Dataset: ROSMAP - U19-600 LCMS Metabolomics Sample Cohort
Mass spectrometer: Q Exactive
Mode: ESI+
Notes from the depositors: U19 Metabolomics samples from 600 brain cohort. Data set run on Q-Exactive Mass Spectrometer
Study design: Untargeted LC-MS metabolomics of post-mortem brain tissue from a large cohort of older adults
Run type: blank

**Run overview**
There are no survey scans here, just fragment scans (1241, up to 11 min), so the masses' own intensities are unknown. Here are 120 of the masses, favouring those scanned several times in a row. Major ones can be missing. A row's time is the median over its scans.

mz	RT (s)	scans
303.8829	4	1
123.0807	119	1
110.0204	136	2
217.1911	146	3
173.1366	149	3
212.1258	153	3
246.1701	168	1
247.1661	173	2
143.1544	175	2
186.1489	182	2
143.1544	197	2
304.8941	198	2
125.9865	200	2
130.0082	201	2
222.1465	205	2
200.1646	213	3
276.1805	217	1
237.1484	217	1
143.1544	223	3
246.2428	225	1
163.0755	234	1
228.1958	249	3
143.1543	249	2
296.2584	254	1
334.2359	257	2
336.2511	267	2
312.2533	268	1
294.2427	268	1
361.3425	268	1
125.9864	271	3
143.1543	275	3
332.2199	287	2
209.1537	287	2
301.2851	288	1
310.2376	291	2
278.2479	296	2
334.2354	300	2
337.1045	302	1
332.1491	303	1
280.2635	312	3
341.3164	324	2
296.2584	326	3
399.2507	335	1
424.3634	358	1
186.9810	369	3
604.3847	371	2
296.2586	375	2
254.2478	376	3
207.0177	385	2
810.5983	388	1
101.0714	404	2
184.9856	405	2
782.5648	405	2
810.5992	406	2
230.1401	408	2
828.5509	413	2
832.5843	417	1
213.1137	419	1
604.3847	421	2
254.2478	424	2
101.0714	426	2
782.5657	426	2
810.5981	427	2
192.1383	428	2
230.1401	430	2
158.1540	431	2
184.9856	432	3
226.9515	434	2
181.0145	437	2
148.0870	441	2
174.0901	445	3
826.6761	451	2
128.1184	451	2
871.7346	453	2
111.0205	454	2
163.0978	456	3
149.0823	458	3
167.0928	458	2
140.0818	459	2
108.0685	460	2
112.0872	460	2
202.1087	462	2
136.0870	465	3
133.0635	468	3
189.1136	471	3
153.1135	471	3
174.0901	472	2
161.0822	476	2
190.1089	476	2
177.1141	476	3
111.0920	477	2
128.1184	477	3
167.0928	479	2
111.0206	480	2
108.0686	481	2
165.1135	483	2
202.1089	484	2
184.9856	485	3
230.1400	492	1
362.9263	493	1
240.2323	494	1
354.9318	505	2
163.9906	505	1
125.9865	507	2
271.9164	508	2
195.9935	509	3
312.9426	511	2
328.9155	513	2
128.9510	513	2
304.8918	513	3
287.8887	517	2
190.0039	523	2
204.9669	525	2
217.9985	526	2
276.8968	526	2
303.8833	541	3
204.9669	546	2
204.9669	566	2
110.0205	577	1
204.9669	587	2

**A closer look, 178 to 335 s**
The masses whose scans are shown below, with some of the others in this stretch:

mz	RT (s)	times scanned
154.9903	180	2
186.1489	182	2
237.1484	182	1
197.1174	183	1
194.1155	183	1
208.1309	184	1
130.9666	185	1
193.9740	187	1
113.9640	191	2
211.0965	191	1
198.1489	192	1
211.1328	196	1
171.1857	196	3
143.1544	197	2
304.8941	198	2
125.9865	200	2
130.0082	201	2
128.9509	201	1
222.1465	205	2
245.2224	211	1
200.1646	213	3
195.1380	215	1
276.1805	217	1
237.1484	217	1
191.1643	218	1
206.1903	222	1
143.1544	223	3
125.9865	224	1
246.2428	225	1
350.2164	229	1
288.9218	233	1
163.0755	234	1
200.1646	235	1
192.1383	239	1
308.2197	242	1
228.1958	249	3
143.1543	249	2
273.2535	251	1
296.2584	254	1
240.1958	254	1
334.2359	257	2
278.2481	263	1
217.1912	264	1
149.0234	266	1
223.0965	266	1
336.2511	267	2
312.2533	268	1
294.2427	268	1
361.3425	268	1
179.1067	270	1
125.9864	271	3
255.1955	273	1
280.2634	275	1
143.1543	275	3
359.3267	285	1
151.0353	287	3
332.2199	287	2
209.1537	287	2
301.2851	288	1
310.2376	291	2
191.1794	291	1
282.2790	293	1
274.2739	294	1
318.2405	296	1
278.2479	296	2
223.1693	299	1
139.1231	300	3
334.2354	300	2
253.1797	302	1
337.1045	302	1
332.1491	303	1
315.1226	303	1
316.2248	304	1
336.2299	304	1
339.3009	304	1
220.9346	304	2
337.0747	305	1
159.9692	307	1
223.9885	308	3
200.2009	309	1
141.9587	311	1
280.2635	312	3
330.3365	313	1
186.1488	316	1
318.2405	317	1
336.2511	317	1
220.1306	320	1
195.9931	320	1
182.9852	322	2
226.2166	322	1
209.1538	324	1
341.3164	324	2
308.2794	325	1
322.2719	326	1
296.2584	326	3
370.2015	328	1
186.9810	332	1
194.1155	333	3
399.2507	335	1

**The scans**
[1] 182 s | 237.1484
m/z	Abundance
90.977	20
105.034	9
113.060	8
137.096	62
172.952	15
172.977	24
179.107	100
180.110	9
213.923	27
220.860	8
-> The ion is C14H21O3+. A better scan would help confirm this. Estimated probability 0.95.
Annotated peaks: m/z 105.034 C7H5O+; m/z 113.060 C6H9O2+; m/z 137.096 C9H13O+; m/z 179.107 C11H15O2+

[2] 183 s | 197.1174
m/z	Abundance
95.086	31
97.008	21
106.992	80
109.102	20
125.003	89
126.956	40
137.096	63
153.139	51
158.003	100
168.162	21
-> Ion formula probably C11H17O3+. A better scan would help confirm this. Much of the strong signal is not assigned to this ion.

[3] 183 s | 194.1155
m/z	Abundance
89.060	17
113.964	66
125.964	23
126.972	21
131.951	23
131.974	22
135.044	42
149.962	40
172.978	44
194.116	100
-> Reads as inorganic or metal-containing ion. A better scan would help confirm this. Estimated probability 0.78.

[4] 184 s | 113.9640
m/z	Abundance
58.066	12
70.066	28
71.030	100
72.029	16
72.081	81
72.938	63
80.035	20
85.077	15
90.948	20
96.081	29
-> Likely iron adduct ion: FeC2H4NO+. A better scan would help confirm this. Estimated probability 0.95.

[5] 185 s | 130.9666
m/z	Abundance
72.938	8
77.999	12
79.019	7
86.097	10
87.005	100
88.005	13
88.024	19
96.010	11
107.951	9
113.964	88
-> Likely iron adduct ion: FeC2H5NO2+. A better scan would help confirm this. Estimated probability 0.95.

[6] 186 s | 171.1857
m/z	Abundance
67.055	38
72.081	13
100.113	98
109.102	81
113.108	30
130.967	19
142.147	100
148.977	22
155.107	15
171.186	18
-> C10H23N2+; most likely C10H22N2 as [M+H]+. No structure assigned. Estimated probability 0.84.
Annotated peaks: m/z 67.055 C5H7+; m/z 72.081 C4H10N+; m/z 100.113 C6H14N+; m/z 113.108 C6H13N2+; m/z 171.186 C10H23N2+ precursor

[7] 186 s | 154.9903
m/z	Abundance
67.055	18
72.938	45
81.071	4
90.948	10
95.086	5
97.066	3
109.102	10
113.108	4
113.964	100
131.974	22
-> Likely iron adduct ion: FeC4H7N2O+. Estimated probability 0.94.

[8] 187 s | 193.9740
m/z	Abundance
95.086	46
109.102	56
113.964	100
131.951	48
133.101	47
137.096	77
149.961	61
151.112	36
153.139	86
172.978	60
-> Reads as inorganic or metal-containing ion. Estimated probability 0.80.

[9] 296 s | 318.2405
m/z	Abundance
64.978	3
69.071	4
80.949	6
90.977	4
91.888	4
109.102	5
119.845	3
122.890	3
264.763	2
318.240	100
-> Ion formula probably C18H33NNaO2+. Another ion of the same compound would help confirm this.

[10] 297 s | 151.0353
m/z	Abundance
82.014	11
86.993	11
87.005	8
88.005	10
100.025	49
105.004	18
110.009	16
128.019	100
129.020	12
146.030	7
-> Likely magnesium adduct ion: MgC5H7N2O2+. Estimated probability 0.79.

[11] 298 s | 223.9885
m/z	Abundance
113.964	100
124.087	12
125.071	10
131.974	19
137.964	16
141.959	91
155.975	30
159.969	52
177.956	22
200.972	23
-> Reads as inorganic or metal-containing ion. Estimated probability 0.80.

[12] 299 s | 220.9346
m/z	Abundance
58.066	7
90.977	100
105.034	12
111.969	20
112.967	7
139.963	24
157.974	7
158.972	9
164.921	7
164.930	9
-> Reads as inorganic or metal-containing ion. Estimated probability 0.80.

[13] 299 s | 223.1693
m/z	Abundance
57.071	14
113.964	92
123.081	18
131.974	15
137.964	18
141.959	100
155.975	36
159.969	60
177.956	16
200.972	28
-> C14H23O2+; most likely C14H22O2 as [M+H]+. No structure assigned. Much of the strong signal is not assigned to this ion.

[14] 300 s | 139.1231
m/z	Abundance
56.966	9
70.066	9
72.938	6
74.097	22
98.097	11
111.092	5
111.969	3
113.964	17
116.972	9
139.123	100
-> Ion formula probably C8H15N2+. The call may need more than this one scan. Estimated probability 0.78.
Annotated peaks: m/z 70.066 C4H8N+; m/z 74.097 C4H12N+; m/z 98.097 C6H12N+; m/z 111.092 C6H11N2+; m/z 139.123 C8H15N2+ precursor

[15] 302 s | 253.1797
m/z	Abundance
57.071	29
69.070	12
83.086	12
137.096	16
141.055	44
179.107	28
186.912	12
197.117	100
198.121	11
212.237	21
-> C15H25O3+; most likely C15H24O3 as [M+H]+. No structure assigned. Estimated probability 0.82.
Annotated peaks: m/z 57.071 C4H9+; m/z 69.070 C5H9+; m/z 83.086 C6H11+; m/z 137.096 C9H13O+; m/z 141.055 C7H9O3+; m/z 179.107 C11H15O2+; m/z 197.117 C11H17O3+

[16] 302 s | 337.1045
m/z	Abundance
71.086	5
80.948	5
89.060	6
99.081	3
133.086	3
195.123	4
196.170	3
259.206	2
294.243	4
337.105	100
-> Ion formula probably C18H18NaO5+. A better scan would help confirm this.

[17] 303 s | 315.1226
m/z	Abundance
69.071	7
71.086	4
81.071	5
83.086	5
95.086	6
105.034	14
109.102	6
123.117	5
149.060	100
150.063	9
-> [M+H]+ of C18H18O5, probably Diethylene glycol dibenzoate, O=C(OCCOCCOC(=O)c1ccccc1)c1ccccc1. Estimated probability 0.80.
Annotated peaks: m/z 69.071 C5H9+; m/z 71.086 C5H11+; m/z 81.071 C6H9+; m/z 83.086 C6H11+; m/z 95.086 C7H11+; m/z 105.034 C7H5O+ benzoyl; m/z 109.102 C8H13+; m/z 149.060 C9H9O2+ (*CCOC(=O)c1ccccc1)
Ranked candidates for C18H18O5 [M+H]+: Diethylene glycol dibenzoate, O=C(OCCOCCOC(=O)c1ccccc1)c1ccccc1 (80%); other (20%)

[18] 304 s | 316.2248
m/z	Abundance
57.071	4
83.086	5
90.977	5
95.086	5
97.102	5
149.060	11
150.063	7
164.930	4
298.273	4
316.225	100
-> The ion is C18H31NNaO2+. Another ion of the same compound would help confirm this.

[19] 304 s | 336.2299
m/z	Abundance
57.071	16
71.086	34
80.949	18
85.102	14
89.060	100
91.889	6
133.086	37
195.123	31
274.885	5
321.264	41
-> Ion formula probably C18H35KNO2+. Another ion of the same compound would help confirm this. Estimated probability 0.62.
Annotated peaks: m/z 57.071 C4H9+; m/z 71.086 C5H11+; m/z 85.102 C6H13+

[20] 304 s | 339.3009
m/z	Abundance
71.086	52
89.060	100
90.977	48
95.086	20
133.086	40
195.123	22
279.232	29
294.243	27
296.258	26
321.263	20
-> Ion formula probably C20H39N2O2+. Another ion of the same compound would help confirm this. Estimated probability 0.50.
Annotated peaks: m/z 71.086 C5H11+; m/z 95.086 C7H11+; m/z 294.243 C18H32NO2+

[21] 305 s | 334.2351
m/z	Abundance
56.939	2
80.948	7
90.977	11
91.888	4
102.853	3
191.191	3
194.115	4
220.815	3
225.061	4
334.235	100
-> Ion formula probably C18H33NNaO3+. Another ion of the same compound would help confirm this.

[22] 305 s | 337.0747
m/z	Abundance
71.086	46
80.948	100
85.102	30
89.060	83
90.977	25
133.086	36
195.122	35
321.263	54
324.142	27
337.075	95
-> Not annotated.

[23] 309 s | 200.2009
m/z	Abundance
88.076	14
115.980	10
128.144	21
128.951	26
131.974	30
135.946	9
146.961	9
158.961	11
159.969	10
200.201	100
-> C12H26NO+; most likely C12H25NO as [M+H]+. No structure assigned.

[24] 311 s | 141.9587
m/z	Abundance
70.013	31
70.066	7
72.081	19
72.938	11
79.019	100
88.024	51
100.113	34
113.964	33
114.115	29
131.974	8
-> Likely iron adduct ion: FeC3H4NO2+. A better scan would help confirm this. Estimated probability 0.95.

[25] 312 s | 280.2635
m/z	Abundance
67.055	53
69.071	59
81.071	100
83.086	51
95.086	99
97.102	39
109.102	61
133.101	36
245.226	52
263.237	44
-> A weak lead: FA 18:2 amide, C18H33NO, [M+H]+. Estimated probability 0.66.
Annotated peaks: m/z 67.055 C5H7+; m/z 69.071 C5H9+; m/z 81.071 C6H9+; m/z 83.086 C6H11+; m/z 95.086 C7H11+; m/z 97.102 C7H13+; m/z 109.102 C8H13+; m/z 133.101 C10H13+; m/z 245.226 C18H29+; m/z 263.237 C18H31O+

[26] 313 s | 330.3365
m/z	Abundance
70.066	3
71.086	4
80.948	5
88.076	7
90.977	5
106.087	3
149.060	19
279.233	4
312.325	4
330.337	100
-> The ion is C20H44NO2+.

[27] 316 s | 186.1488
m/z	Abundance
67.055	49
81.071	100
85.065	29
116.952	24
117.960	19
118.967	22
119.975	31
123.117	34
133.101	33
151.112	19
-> C10H20NO2+; most likely C10H16O2 as [M+NH4]+. No structure assigned. Estimated probability 0.77.
Annotated peaks: m/z 67.055 C5H7+; m/z 81.071 C6H9+; m/z 85.065 C5H9O+; m/z 123.117 C9H15+; m/z 133.101 C10H13+; m/z 151.112 C10H15O+

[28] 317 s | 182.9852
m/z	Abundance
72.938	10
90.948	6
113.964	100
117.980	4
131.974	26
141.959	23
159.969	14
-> Reads as inorganic or metal-containing ion. Estimated probability 0.80.

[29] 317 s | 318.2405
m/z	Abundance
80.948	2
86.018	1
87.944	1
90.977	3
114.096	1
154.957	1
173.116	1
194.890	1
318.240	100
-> The ion is C18H33NNaO2+. Another ion of the same compound would help confirm this.

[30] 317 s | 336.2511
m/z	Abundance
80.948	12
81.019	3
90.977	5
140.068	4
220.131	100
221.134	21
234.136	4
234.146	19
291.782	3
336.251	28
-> C18H35NNaO3+; most likely C18H35NO3 as [M+Na]+. No structure assigned. A better scan would help confirm this. Estimated probability 0.77.
Annotated peaks: m/z 140.068 C5H11NNaO2+; m/z 220.131 C11H19NNaO2+; m/z 234.146 C12H21NNaO2+; m/z 336.251 C18H35NNaO3+ precursor

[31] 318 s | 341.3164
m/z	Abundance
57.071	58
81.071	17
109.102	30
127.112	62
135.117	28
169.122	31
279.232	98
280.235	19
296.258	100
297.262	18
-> Ion formula probably C20H41N2O2+. Estimated probability 0.69.
Annotated peaks: m/z 57.071 C4H9+; m/z 81.071 C6H9+; m/z 109.102 C8H13+; m/z 127.112 C8H15O+; m/z 135.117 C10H15+; m/z 169.122 C10H17O2+; m/z 296.258 C18H34NO2+

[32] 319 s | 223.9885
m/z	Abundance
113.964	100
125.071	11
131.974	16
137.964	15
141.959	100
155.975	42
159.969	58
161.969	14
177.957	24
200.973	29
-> Reads as inorganic or metal-containing ion. Estimated probability 0.80.

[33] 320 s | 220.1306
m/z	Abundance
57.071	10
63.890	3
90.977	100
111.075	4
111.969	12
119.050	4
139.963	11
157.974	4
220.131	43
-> Reads as inorganic or metal-containing ion. Estimated probability 0.80.

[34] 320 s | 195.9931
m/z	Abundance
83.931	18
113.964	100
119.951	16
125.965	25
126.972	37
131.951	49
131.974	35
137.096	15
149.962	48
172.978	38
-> Reads as inorganic or metal-containing ion. Estimated probability 0.80.

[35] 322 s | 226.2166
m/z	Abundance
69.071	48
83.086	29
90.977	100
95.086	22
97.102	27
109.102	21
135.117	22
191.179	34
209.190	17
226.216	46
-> The ion is C14H28NO+. Estimated probability 1.00. Likely class: Fatty Acyls.
Annotated peaks: m/z 69.071 C5H9+; m/z 83.086 C6H11+; m/z 95.086 C7H11+; m/z 97.102 C7H13+; m/z 109.102 C8H13+; m/z 191.179 C14H23+; m/z 209.190 C14H25O+; m/z 226.216 C14H28NO+ precursor

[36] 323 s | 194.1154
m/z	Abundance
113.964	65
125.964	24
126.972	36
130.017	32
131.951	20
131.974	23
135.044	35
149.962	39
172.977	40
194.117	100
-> Reads as inorganic or metal-containing ion. A better scan would help confirm this. Estimated probability 0.78.

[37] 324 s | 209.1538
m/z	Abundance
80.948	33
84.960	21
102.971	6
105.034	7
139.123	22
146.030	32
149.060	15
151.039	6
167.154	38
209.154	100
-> Ion formula probably C13H21O2+. A better scan would help confirm this. Much of the strong signal is not assigned to this ion.

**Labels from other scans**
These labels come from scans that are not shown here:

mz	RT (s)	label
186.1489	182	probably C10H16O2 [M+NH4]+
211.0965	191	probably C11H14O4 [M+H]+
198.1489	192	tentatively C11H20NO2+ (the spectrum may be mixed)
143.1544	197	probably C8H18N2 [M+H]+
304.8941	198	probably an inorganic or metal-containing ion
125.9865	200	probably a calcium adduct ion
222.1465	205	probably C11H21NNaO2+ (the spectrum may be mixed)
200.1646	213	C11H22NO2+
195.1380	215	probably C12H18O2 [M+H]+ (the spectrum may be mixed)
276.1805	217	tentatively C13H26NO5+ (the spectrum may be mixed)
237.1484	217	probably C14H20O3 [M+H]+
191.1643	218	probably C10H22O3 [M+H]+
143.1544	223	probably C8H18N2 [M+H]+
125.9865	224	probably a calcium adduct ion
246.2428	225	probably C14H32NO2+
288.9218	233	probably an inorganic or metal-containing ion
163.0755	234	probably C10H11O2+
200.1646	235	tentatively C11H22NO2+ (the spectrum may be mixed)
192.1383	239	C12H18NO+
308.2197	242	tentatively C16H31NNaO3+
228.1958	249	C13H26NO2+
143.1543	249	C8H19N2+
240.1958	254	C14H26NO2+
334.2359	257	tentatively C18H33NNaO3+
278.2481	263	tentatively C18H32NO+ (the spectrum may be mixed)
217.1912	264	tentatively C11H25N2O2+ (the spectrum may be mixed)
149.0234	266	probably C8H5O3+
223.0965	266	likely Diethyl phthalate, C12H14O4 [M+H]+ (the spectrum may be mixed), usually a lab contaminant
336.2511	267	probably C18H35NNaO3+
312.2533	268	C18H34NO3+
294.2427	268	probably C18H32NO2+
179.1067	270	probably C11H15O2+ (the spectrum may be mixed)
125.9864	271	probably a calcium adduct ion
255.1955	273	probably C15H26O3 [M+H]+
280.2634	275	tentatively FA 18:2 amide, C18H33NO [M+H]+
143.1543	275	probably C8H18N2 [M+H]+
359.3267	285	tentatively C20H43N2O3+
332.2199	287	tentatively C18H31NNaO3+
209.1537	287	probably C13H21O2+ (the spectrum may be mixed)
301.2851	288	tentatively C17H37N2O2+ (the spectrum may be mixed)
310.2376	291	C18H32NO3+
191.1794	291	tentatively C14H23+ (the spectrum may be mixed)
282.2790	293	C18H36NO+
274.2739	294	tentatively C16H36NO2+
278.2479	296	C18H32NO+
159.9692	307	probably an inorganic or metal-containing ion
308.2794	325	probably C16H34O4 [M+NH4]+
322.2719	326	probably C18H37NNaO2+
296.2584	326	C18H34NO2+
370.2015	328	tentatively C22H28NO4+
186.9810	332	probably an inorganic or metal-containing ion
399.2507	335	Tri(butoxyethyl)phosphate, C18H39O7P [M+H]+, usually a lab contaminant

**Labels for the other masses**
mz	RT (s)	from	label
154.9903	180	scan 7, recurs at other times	probably an iron adduct ion (perhaps background, or a peak's tail)
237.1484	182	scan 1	probably C14H21O3+
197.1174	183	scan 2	tentatively C11H17O3+ (the spectrum may be mixed)
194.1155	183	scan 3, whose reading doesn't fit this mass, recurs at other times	not assigned (perhaps background, or a peak's tail)
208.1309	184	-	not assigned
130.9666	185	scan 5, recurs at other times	probably an iron adduct ion (perhaps background, or a peak's tail)
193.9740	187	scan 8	probably an inorganic or metal-containing ion
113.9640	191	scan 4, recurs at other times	probably an iron adduct ion (perhaps background, or a peak's tail)
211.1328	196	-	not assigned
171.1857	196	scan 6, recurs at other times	probably C10H22N2 [M+H]+ (perhaps background, or a peak's tail)
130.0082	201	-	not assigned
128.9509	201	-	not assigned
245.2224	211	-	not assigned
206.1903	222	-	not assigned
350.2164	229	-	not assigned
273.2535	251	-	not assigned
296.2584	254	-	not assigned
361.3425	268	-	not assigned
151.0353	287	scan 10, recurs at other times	probably a magnesium adduct ion (perhaps background, or a peak's tail)
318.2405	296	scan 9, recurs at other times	tentatively C18H33NNaO2+ (perhaps background, or a peak's tail)
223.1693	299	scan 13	probably C14H22O2 [M+H]+ (the spectrum may be mixed)
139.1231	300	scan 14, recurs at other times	tentatively C8H15N2+ (perhaps background, or a peak's tail)
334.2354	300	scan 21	tentatively C18H33NNaO3+
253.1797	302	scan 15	probably C15H24O3 [M+H]+
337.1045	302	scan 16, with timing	probably [M+Na]+ of the molecule that gives 315.1226 (likely Diethylene glycol dibenzoate), usually a lab contaminant
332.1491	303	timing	probably [M+NH4]+ of the molecule that gives 315.1226 (likely Diethylene glycol dibenzoate), usually a lab contaminant
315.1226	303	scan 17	likely Diethylene glycol dibenzoate, C18H18O5 [M+H]+, usually a lab contaminant
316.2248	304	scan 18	probably C18H31NNaO2+
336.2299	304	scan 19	tentatively C18H35KNO2+
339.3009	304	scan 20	tentatively C20H39N2O2+
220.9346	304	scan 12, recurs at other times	probably an inorganic or metal-containing ion (perhaps background, or a peak's tail)
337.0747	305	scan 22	not assigned
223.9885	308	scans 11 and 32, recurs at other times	probably an inorganic or metal-containing ion (perhaps background, or a peak's tail)
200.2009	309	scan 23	probably C12H25NO [M+H]+
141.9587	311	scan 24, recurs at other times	probably an iron adduct ion (perhaps background, or a peak's tail)
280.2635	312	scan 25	tentatively FA 18:2 amide, C18H33NO [M+H]+
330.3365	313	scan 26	probably C20H44NO2+
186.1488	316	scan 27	probably C10H16O2 [M+NH4]+
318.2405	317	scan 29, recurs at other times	probably C18H33NNaO2+ (perhaps background, or a peak's tail)
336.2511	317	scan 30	probably C18H35NO3 [M+Na]+
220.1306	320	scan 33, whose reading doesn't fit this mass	not assigned
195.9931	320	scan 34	probably an inorganic or metal-containing ion
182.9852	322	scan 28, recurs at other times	probably an inorganic or metal-containing ion (perhaps background, or a peak's tail)
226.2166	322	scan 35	C14H28NO+
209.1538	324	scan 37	tentatively C13H21O2+ (the spectrum may be mixed)
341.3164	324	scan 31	tentatively C20H41N2O2+
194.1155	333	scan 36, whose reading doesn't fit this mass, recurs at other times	not assigned (perhaps background, or a peak's tail)

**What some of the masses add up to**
- At 303 s, 3 masses probably come from one molecule, likely Diethylene glycol dibenzoate (C18H18O5), usually a lab contaminant: 315.1226 [M+H]+, 337.1045 [M+Na]+ and 332.1491 [M+NH4]+.